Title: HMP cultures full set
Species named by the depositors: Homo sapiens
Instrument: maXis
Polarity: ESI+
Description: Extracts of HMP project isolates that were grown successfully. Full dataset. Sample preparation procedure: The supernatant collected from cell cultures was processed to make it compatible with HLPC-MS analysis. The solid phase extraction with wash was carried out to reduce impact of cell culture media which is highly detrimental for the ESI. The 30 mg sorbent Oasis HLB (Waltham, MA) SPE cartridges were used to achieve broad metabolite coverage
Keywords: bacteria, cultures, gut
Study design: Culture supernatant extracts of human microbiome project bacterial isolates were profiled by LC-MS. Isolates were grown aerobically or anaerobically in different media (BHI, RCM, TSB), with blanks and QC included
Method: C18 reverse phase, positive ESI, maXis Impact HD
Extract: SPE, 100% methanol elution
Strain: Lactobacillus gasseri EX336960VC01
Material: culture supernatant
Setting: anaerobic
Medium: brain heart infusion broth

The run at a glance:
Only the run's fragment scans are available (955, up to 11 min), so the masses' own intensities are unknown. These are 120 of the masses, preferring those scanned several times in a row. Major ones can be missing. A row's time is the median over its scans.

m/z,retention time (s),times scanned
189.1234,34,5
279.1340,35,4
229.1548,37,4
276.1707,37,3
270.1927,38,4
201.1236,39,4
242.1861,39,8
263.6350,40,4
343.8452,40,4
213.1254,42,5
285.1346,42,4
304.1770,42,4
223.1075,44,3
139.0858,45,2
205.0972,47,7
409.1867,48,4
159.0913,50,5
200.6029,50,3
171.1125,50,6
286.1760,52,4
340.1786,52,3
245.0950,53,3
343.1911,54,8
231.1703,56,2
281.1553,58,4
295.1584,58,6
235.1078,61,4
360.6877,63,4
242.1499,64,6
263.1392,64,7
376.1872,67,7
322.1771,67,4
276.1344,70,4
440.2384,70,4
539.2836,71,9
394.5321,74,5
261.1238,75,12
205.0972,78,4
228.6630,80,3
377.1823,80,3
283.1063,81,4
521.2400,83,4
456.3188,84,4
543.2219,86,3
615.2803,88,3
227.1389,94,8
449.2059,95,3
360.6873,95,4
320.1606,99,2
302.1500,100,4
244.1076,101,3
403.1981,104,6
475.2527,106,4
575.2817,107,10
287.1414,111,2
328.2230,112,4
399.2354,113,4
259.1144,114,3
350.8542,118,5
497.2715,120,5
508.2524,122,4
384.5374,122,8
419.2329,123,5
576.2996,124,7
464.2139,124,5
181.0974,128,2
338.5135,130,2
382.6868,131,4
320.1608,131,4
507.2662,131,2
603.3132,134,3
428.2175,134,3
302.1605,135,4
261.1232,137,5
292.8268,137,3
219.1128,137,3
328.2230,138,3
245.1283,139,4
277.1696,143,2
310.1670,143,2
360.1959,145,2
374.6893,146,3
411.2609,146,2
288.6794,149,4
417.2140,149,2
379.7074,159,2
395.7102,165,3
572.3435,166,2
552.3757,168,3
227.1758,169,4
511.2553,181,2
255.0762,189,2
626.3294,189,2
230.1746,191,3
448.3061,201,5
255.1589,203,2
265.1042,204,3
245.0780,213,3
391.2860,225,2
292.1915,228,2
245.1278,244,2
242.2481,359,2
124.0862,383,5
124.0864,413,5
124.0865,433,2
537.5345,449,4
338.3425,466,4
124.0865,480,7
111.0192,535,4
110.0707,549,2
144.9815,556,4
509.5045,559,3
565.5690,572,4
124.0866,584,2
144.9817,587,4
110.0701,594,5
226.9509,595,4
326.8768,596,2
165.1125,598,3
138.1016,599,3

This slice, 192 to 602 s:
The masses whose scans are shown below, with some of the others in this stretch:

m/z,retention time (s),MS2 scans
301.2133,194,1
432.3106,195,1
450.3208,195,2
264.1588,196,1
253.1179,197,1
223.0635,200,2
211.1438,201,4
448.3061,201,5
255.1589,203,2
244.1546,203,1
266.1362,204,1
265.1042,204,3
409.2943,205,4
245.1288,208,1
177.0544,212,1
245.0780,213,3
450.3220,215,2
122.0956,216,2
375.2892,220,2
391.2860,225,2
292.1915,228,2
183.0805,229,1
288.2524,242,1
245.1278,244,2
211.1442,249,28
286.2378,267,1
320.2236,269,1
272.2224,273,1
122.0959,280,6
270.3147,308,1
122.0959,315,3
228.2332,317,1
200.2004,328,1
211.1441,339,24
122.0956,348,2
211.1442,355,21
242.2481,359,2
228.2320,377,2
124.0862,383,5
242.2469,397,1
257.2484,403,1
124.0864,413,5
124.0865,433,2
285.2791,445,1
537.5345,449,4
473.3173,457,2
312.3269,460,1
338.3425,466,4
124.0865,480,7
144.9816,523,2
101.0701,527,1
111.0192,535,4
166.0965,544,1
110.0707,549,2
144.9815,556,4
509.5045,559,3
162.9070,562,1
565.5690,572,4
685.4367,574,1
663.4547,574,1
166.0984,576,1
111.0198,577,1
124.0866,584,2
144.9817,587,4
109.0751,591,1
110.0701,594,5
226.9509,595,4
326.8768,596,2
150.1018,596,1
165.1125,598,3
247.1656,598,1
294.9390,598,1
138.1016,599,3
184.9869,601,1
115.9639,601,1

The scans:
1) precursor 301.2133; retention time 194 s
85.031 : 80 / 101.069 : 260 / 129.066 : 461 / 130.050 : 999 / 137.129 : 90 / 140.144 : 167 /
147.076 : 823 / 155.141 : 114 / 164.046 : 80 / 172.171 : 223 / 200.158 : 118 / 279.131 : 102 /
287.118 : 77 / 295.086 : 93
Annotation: [M+H]+ of C15H28N2O4; a weak lead is Gln-C10:0, CCCCCCCCCC(=O)NC(CCC(N)=O)C(=O)O or something close to it. (p = 0.69). Likely class: Carboxylic acids and derivatives. A better scan would help confirm this.
Annotated peaks: 147.076 C5H11N2O3+; 140.144 C9H18N+; 130.050 C5H8NO3+; 129.066 C5H9N2O2+
Ranked candidates for C15H28N2O4 [M+H]+: Gln-C10:0, CCCCCCCCCC(=O)NC(CCC(N)=O)C(=O)O (0.20); other (0.80)

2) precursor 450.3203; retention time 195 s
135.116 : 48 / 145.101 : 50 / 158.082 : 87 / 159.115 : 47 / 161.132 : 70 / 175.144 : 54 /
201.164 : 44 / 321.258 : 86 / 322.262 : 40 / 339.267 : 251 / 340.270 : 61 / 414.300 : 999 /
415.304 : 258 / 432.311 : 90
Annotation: Tentative: Glycoursodeoxycholic acid (C26H43NO5, [M+H]+), N(CC(=O)O)C(=O)CCC(C)C1CCC2C3C(O)CC4CC(O)CCC4(C)C3CCC12C, or a close isomer. The spectrum does not separate it from glycodeoxycholic acid (CC(CCC(=O)NCC(=O)O)C1CCC2C3CCC4CC(O)CCC4(C)C3CC(O)C12C).
Annotated peaks: 432.311 C26H42NO4+; 414.300 C26H40NO3+; 339.267 C24H35O+; 321.258 C24H33+; 201.164 C15H21+; 161.132 C12H17+; 158.082 C7H12NO3+; 135.116 C10H15+

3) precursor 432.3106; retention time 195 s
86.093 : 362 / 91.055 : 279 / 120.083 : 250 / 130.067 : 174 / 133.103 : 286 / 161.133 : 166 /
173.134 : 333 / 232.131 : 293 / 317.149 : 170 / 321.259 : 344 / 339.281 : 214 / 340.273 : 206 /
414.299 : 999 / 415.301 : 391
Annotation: Comes out with scan 2, and the two masses fit one molecule, C26H43NO5, as [M+H]+ there and [M+H-H2O]+ here. That would make the ion C26H42NO4+.

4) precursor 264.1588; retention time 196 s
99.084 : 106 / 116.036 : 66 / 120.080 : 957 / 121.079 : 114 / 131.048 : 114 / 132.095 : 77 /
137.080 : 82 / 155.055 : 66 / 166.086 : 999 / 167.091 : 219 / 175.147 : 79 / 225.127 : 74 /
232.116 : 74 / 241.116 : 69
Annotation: Ion C15H22NO3+, likely [M+H]+ of C15H21NO3; structure open. (p = 0.91). Likely class: Carboxylic acids and derivatives. A better scan would help confirm this.
Annotated peaks: 175.147 C13H19+; 166.086 C9H12NO2+; 131.048 C9H7O+
Ranked candidates for C15H21NO3 [M+H]+: Phe-C6:0, CCCCCC(=O)NC(Cc1ccccc1)C(=O)O (0.19); 2-(4-methylpentanoylamino)-3-phenylpropanoic acid, CC(C)CCC(=O)NC(Cc1ccccc1)C(=O)O (0.12); other (0.69)

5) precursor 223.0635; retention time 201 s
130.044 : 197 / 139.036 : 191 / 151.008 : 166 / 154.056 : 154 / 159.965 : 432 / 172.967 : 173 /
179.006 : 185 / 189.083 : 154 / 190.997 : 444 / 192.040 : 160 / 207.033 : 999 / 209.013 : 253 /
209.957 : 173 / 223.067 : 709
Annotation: Likely siloxane background ion. A better scan would help confirm this. (p = 0.93)

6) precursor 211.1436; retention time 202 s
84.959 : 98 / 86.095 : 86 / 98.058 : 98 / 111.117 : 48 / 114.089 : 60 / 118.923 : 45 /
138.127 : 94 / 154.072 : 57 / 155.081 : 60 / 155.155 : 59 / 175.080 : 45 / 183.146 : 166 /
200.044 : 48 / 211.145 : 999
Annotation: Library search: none. No formula scored well. Precursor loses C4H8 to 155.081. Low-mass fragments fit 138.127 C9H16N+, 111.117 C8H15+, 86.095 C5H12N+. Commonly read as 86.095 (leucine or isoleucine immonium), though other structures fit.

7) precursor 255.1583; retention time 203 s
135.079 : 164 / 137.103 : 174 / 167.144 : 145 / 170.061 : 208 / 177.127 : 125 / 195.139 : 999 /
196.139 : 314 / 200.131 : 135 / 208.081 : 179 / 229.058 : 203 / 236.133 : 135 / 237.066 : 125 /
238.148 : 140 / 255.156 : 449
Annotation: The ion is C14H23O4+. A better scan would help confirm this.

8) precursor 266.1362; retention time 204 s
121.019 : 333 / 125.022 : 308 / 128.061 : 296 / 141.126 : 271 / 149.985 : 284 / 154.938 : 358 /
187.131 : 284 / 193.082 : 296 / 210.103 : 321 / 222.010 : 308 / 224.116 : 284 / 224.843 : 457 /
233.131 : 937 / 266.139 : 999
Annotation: Ion formula probably C12H21NNaO4+. Another ion of the same compound would help confirm this.

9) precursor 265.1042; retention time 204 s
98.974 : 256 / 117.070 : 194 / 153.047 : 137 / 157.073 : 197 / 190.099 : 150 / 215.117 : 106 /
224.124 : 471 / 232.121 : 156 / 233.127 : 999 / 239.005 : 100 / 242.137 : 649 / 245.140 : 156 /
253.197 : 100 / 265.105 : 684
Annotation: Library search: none. No formula scored well.

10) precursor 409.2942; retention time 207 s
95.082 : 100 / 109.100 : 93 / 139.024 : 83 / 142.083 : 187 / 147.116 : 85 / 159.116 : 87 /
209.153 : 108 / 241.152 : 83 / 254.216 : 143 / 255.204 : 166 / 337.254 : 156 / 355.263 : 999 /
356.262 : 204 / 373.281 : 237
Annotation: The ion is C24H41O5+. (p = 0.99).
Annotated peaks: 355.263 C24H35O2+; 209.153 C13H21O2+; 159.116 C12H15+; 147.116 C11H15+; 109.100 C8H13+
Ranked candidates for C24H40O5 [M+H]+: cholic acid, CC(CCC(=O)O)C1CCC2C3C(O)CC4CC(O)CCC4(C)C3CC(O)C12C (0.10); Muricholic acid, CC(CCC(=O)O)C1CCC2C3C(O)C(O)C4CC(O)CCC4(C)C3CCC12C (0.07); other (0.83)

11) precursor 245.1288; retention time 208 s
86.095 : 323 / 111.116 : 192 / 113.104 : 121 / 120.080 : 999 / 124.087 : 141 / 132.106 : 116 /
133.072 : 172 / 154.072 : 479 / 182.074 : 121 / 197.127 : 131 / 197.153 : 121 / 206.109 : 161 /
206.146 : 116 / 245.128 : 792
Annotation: Ion C14H17N2O2+, likely [M+H]+ of C14H16N2O2; structure open.

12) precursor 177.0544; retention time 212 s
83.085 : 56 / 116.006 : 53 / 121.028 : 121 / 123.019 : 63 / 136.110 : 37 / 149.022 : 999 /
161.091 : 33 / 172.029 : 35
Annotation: Likely Monoethyl phthalate, CCOC(=O)c1ccccc1C(=O)O (C10H10O4, [M+H-H2O]+). A better scan would help confirm this. (p = 0.87).
Annotated peaks: 149.022 C8H5O3+; 121.028 C7H5O2+ (*c1ccccc1C(=O)O)
Ranked candidates for C10H10O4 [M+H-H2O]+: Monoethyl phthalate, CCOC(=O)c1ccccc1C(=O)O (0.87); other (0.13)

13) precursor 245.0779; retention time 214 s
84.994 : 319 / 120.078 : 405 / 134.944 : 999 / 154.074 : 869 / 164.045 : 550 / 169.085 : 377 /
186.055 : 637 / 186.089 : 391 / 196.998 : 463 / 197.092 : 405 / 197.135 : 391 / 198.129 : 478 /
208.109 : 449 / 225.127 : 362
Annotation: Ion formula probably C12H14NaO4+. A better scan would help confirm this.

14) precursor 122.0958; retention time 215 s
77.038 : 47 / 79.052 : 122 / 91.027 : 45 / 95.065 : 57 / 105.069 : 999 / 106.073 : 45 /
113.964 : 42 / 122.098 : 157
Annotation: The ion is C8H12N+. (p = 1.00).
Annotated peaks: 105.069 C8H9+; 77.038 C6H5+

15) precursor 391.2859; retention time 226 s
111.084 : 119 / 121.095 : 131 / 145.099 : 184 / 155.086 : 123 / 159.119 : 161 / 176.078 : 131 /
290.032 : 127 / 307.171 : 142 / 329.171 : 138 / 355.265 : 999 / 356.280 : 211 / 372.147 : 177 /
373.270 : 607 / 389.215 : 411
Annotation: Ion formula probably C24H39O4+. Much of the strong signal is not assigned to this ion.

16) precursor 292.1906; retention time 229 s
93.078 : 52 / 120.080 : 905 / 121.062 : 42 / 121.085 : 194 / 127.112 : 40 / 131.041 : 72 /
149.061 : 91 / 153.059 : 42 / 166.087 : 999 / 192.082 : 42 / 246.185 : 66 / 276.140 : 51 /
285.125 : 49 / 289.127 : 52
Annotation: [M+H]+ of C17H25NO3; a weak lead is Phe-C8:0, CCCCCCCC(=O)NC(Cc1ccccc1)C(=O)O or something close to it. A better scan would help confirm this. (p = 0.68).
Annotated peaks: 246.185 C16H24NO+; 166.087 C9H12NO2+; 127.112 C8H15O+
Ranked candidates for C17H25NO3 [M+H]+: Phe-C8:0, CCCCCCCC(=O)NC(Cc1ccccc1)C(=O)O (0.37); CC(C)CCCCC(=O)NC(Cc1ccccc1)C(=O)O (in silico) (0.03); other (0.60)

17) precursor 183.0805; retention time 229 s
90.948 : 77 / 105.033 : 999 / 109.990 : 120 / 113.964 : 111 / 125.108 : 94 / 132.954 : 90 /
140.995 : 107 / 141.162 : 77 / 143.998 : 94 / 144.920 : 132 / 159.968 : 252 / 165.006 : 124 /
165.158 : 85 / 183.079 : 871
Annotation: [M+H]+ of C13H10O; a weak lead is Benzophenone, O=C(c1ccccc1)c1ccccc1 or something close to it. (p = 0.63).
Annotated peaks: 183.079 C13H11O+ (precursor); 105.033 C7H5O+
Ranked candidates for C13H10O [M+H]+: Benzophenone, O=C(c1ccccc1)c1ccccc1 (0.43); Atractylodin, CC=CC#CC#CC=Cc1ccco1 (0.04); other (0.53)

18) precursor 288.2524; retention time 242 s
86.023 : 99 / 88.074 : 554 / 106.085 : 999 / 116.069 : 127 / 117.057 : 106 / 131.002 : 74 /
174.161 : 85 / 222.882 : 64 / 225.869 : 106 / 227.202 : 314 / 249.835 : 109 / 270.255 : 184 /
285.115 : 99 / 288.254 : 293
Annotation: The ion is C16H34NO3+. A better scan would help confirm this. Much of the strong signal is not assigned to this ion.

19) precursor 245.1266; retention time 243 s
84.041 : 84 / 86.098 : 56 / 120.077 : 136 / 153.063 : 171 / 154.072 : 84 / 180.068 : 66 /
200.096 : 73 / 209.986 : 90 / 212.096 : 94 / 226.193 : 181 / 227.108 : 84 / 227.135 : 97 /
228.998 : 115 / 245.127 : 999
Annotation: The ion is C14H17N2O2+. A better scan would help confirm this.

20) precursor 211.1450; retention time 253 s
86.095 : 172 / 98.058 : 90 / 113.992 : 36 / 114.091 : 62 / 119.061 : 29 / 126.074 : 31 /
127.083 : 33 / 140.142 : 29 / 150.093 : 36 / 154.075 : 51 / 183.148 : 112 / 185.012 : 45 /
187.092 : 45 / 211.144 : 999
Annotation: [M+H]+ of C11H18N2O2; a weak lead is Cyclo(proline-leucine), CC(C)CC1NC(=O)C2CCCN2C1=O or something close to it.

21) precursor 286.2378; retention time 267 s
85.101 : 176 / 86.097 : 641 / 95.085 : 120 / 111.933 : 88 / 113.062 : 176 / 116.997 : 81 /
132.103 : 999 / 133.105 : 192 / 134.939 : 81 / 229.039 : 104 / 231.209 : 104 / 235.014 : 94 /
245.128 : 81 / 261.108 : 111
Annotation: Ion C16H32NO3+, likely [M+H]+ of C16H31NO3; structure open.

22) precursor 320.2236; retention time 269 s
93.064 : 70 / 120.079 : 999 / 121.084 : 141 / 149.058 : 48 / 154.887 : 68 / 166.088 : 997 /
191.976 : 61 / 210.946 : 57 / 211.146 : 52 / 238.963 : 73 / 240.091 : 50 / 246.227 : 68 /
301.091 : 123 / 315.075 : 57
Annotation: The ion is C19H30NO3+. A better scan would help confirm this.

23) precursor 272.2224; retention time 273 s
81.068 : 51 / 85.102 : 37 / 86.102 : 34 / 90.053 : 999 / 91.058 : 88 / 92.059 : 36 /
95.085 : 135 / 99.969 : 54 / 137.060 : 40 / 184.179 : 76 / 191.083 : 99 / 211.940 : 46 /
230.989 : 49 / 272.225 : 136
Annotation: The ion is C15H30NO3+. A better scan would help confirm this. Much of the strong signal is not assigned to this ion.

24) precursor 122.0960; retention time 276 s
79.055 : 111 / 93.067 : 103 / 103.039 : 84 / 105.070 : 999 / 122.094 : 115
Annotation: The ion is C8H12N+. (p = 1.00).
Annotated peaks: 105.070 C8H9+

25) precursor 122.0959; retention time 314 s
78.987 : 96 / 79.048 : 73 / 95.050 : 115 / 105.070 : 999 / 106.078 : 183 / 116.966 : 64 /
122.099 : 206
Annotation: The ion is C8H12N+. (p = 0.99). Likely class: Benzene and substituted derivatives.
Annotated peaks: 106.078 C8H10+•; 105.070 C8H9+

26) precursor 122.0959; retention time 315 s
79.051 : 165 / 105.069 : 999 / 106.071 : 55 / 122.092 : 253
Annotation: The ion is C8H12N+. (p = 1.00). Likely class: Benzene and substituted derivatives.
Annotated peaks: 105.069 C8H9+

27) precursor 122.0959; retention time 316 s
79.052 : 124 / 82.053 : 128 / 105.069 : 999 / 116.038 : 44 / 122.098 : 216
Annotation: The ion is C8H12N+. (p = 1.00).
Annotated peaks: 105.069 C8H9+

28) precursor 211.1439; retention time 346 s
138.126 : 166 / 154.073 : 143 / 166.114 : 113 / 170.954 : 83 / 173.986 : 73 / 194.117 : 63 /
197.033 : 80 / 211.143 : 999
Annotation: Ion C11H19N2O2+, likely [M+H]+ of C11H18N2O2; structure open. (p = 0.95).
Annotated peaks: 211.143 C11H19N2O2+ (precursor); 194.117 C11H16NO2+; 154.073 C7H10N2O2+•; 138.126 C9H16N+
Ranked candidates for C11H18N2O2 [M+H]+: Cyclo(proline-leucine), CC(C)CC1NC(=O)C2CCCN2C1=O (0.34); other (0.66)

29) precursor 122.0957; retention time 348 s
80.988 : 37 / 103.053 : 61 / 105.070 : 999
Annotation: The ion is C8H12N+. (p = 0.95).
Annotated peaks: 105.070 C8H9+

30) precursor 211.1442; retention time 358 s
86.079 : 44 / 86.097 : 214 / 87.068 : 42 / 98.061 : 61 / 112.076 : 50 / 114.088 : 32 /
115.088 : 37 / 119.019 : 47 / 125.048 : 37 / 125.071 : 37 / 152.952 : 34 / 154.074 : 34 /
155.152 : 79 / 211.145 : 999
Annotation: The ion is C11H19N2O2+. (p = 0.93).
Annotated peaks: 211.145 C11H19N2O2+ (precursor); 154.074 C7H10N2O2+•; 125.071 C6H9N2O+; 125.048 C6H7NO2+•; 112.076 C6H10NO+; 98.061 C5H8NO+; 86.097 C5H12N+
Ranked candidates for C11H18N2O2 [M+H]+: Cyclo(proline-leucine), CC(C)CC1NC(=O)C2CCCN2C1=O (0.13); CCCCC1NC(=O)C2CCCN2C1=O (0.09); other (0.78)

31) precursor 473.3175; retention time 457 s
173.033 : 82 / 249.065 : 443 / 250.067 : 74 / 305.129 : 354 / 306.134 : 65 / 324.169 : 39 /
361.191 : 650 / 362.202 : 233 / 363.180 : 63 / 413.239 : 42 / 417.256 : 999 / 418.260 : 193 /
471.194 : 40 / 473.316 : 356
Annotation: Ion C29H46O3P+, likely [M+H]+ of C29H45O3P; structure open. (p = 0.90). Likely class: Benzene and substituted derivatives.
Annotated peaks: 473.316 C29H46O3P+ (precursor); 417.256 C25H38O3P+; 362.202 C21H31O3P+•; 361.191 C21H30O3P+; 305.129 C17H22O3P+; 249.065 C13H14O3P+
Ranked candidates for C29H45O3P [M+H]+: CC(C)(C)c1ccc(OP(C)(=O)Oc2ccc(C(C)(C)C)cc2C(C)(C)C)c(C(C)(C)C)c1 (0.25); bis(2,4-ditert-butylphenyl) methyl phosphite, COP(Oc1ccc(C(C)(C)C)cc1C(C)(C)C)Oc1ccc(C(C)(C)C)cc1C(C)(C)C (0.14); Cc1cc(C(C)(C)C)c(OP(O)Oc2ccc(C(C)(C)C)cc2C(C)(C)C)c(C(C)(C)C)c1 (0.11); other (0.50)

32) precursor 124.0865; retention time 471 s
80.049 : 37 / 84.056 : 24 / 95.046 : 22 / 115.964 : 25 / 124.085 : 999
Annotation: Ion C6H10N3+, likely [M+H]+ of C6H9N3; structure open. (p = 0.92).
Annotated peaks: 124.085 C6H10N3+ (precursor); 95.046 C4H5N3+•; 84.056 C3H6N3+; 80.049 C5H6N+
Ranked candidates for C6H9N3 [M+H]+: benzene-1,2,4-triamine, Nc1ccc(N)c(N)c1 (0.37); other (0.63)

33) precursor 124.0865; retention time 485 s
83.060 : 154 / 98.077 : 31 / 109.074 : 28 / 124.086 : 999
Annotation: The ion is C6H10N3+. (p = 0.98).
Annotated peaks: 124.086 C6H10N3+ (precursor); 83.060 C4H7N2+

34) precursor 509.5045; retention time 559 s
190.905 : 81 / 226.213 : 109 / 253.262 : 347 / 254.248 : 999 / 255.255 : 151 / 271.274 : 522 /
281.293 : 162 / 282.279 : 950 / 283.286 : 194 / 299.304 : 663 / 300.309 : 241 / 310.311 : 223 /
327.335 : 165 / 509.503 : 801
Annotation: Ion C32H65N2O2+, likely [M+H]+ of C32H64N2O2; structure open. (p = 0.93). Likely class: Fatty Acyls.
Annotated peaks: 509.503 C32H65N2O2+ (precursor); 327.335 C20H43N2O+; 310.311 C20H40NO+; 299.304 C18H39N2O+; 282.279 C18H36NO+; 281.293 C18H37N2+; 271.274 C16H35N2O+; 254.248 C16H32NO+; 253.262 C16H33N2+
Ranked candidates for C32H64N2O2 [M+H]+: N-[2-(tetradecanoylamino)ethyl]hexadecanamide, CCCCCCCCCCCCCCCC(=O)NCCNC(=O)CCCCCCCCCCCCC (0.50); other (0.50)

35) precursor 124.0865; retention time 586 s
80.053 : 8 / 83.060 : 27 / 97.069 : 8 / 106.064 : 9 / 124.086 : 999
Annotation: The ion is C6H10N3+. (p = 0.98).
Annotated peaks: 124.086 C6H10N3+ (precursor); 83.060 C4H7N2+

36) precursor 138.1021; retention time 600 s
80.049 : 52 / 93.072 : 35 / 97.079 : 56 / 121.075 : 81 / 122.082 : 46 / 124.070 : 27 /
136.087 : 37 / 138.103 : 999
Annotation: The ion is C7H12N3+. (p = 0.94).
Annotated peaks: 138.103 C7H12N3+ (precursor); 122.082 C7H10N2+•; 121.075 C7H9N2+; 80.049 C5H6N+

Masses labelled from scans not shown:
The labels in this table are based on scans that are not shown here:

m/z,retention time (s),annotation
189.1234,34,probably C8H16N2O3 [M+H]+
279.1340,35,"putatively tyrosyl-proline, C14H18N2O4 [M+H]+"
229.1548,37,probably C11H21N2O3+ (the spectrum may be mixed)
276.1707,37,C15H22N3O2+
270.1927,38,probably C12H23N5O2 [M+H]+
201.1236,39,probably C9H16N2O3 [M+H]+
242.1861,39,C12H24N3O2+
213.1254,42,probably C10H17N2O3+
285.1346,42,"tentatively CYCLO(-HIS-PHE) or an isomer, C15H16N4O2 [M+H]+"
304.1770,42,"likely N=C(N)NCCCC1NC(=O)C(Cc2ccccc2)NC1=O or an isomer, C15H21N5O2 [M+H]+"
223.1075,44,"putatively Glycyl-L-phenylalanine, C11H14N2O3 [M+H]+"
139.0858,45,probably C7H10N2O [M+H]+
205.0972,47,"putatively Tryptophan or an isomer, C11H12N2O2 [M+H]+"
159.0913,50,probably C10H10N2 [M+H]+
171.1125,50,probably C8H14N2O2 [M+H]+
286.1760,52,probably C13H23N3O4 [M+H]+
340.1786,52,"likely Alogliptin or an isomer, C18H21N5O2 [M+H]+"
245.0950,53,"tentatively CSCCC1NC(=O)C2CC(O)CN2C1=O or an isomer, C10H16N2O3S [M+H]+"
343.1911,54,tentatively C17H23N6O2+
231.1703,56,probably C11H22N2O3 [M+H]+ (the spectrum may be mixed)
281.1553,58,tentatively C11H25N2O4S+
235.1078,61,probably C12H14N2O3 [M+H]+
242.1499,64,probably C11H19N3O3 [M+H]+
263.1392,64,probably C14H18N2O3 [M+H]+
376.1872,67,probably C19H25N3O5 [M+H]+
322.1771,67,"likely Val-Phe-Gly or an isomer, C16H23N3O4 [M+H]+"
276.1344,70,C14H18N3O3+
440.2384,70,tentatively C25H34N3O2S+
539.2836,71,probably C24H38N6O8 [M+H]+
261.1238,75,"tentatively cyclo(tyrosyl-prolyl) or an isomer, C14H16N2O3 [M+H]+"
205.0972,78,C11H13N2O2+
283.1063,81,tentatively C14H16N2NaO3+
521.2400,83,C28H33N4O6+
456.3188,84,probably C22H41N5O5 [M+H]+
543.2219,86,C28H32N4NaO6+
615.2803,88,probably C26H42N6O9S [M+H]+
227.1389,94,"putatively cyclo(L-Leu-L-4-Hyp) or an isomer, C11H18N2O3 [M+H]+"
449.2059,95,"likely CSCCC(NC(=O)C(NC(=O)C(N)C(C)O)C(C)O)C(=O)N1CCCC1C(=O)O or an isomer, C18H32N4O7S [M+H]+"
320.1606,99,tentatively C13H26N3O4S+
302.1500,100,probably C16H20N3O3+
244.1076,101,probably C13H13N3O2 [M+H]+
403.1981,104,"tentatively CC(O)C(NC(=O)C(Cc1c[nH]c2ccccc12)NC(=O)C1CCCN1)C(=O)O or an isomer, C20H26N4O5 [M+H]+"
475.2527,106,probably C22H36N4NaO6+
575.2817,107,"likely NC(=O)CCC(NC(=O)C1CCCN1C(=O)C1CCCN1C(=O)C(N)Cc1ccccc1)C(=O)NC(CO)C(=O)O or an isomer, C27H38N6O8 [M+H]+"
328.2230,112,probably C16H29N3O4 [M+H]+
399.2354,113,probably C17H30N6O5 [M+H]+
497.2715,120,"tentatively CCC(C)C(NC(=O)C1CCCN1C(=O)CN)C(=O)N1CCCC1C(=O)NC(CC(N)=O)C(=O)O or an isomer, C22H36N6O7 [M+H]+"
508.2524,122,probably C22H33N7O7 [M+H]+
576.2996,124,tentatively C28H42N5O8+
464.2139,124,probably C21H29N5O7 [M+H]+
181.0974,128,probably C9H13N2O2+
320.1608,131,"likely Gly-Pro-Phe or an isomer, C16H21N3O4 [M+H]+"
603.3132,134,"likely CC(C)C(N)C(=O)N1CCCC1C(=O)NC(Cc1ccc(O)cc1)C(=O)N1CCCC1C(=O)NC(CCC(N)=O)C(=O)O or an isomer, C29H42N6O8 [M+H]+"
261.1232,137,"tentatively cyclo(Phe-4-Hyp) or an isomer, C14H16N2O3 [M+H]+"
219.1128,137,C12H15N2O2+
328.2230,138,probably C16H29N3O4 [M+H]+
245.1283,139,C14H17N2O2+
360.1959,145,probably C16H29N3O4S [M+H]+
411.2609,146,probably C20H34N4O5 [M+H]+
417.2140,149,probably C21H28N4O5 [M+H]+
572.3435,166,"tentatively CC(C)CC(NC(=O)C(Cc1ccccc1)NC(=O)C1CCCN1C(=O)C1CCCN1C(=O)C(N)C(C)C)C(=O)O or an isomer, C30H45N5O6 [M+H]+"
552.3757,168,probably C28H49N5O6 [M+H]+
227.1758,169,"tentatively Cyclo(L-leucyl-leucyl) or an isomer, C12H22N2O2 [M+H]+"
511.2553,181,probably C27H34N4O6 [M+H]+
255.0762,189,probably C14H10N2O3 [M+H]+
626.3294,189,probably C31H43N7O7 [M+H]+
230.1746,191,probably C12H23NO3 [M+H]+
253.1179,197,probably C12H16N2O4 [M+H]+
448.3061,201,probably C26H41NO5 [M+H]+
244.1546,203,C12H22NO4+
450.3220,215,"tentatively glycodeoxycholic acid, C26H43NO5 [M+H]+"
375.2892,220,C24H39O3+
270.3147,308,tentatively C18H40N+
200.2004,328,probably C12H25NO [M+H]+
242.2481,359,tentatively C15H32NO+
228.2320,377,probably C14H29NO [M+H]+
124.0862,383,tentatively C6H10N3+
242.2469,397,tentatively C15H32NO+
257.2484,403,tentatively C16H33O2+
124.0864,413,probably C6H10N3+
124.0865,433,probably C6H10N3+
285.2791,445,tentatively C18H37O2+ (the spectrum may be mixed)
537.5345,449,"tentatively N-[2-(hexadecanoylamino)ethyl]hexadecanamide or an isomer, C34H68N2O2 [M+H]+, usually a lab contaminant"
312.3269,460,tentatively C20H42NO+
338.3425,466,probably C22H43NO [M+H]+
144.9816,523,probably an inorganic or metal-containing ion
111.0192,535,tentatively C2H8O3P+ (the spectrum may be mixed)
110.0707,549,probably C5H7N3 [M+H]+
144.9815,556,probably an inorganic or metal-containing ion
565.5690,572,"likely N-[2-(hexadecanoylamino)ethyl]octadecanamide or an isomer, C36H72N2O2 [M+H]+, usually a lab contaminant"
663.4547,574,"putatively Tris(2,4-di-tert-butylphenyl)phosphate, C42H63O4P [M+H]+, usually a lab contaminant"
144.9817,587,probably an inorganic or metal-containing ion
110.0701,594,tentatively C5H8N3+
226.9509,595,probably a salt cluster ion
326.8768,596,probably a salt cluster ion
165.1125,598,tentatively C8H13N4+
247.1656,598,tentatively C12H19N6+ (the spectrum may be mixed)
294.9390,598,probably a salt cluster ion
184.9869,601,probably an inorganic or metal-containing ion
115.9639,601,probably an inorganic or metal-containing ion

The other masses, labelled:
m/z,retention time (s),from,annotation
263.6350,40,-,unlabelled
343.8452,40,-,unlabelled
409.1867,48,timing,probably [2M+H]+ of the molecule that gives 205.0972 (putatively Tryptophan or an isomer)
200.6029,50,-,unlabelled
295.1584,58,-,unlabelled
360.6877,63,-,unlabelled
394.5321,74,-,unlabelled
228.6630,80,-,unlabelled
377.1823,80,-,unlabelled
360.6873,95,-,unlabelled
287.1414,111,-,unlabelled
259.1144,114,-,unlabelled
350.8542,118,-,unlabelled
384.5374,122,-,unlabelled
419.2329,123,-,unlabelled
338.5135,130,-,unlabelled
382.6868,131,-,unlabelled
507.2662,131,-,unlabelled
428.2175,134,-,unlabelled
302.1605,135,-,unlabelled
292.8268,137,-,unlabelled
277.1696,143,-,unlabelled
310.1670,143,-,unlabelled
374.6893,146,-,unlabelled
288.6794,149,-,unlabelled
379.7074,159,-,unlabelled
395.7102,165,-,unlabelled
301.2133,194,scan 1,"tentatively Gln-C10:0 or an isomer, C15H28N2O4 [M+H]+"
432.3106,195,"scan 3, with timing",probably [M+H-H2O]+ of the molecule that gives 450.3208 (tentatively Glycoursodeoxycholic acid or an isomer)
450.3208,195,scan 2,"tentatively Glycoursodeoxycholic acid or an isomer, C26H43NO5 [M+H]+"
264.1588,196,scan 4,probably C15H21NO3 [M+H]+
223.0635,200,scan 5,probably a siloxane background ion
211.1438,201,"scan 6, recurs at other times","unlabelled (perhaps background, or a peak's tail)"
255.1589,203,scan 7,probably C14H23O4+
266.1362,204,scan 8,tentatively C12H21NNaO4+
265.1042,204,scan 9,unlabelled
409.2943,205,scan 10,C24H41O5+
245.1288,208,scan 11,probably C14H16N2O2 [M+H]+
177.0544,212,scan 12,"likely Monoethyl phthalate, C10H10O4 [M+H-H2O]+, usually a lab contaminant"
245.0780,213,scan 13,tentatively C12H14NaO4+
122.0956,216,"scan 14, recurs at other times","C8H12N+ (perhaps background, or a peak's tail)"
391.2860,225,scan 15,tentatively C24H39O4+ (the spectrum may be mixed)
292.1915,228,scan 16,"tentatively Phe-C8:0 or an isomer, C17H25NO3 [M+H]+"
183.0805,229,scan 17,"tentatively Benzophenone or an isomer, C13H10O [M+H]+, usually a lab contaminant"
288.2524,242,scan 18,probably C16H34NO3+ (the spectrum may be mixed)
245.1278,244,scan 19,probably C14H17N2O2+
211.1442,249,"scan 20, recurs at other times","tentatively Cyclo(proline-leucine) or an isomer, C11H18N2O2 [M+H]+ (perhaps background, or a peak's tail)"
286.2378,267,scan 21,probably C16H31NO3 [M+H]+
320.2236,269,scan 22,probably C19H30NO3+
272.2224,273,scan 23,probably C15H30NO3+ (the spectrum may be mixed)
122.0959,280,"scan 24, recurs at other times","C8H12N+ (perhaps background, or a peak's tail)"
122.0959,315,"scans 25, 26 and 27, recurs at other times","C8H12N+ (perhaps background, or a peak's tail)"
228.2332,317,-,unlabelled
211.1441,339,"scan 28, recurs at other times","probably C11H18N2O2 [M+H]+ (perhaps background, or a peak's tail)"
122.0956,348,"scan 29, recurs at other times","C8H12N+ (perhaps background, or a peak's tail)"
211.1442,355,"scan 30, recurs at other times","C11H19N2O2+ (perhaps background, or a peak's tail)"
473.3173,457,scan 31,probably C29H45O3P [M+H]+
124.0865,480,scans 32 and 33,probably C6H9N3 [M+H]+
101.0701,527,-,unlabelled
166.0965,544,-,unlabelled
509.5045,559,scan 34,probably C32H64N2O2 [M+H]+
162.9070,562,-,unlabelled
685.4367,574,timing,"probably [M+Na]+ of the molecule that gives 663.4547 (putatively Tris(2,4-di-tert-butylphenyl)phosphate), usually a lab contaminant"
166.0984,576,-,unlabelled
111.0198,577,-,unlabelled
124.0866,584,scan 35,C6H10N3+
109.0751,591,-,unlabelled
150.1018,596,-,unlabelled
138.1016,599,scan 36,C7H12N3+

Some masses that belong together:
- At 47 s, 2 masses probably come from one molecule, putatively Tryptophan or an isomer (C11H12N2O2): 205.0972 [M+H]+ and 409.1867 [2M+H]+.
- At 195 s, 2 masses probably come from one molecule, tentatively Glycoursodeoxycholic acid or an isomer (C26H43NO5): 450.3208 [M+H]+ and 432.3106 [M+H-H2O]+.
- At 574 s, 2 masses probably come from one molecule, putatively Tris(2,4-di-tert-butylphenyl)phosphate (C42H63O4P), usually a lab contaminant: 663.4547 [M+H]+ and 685.4367 [M+Na]+.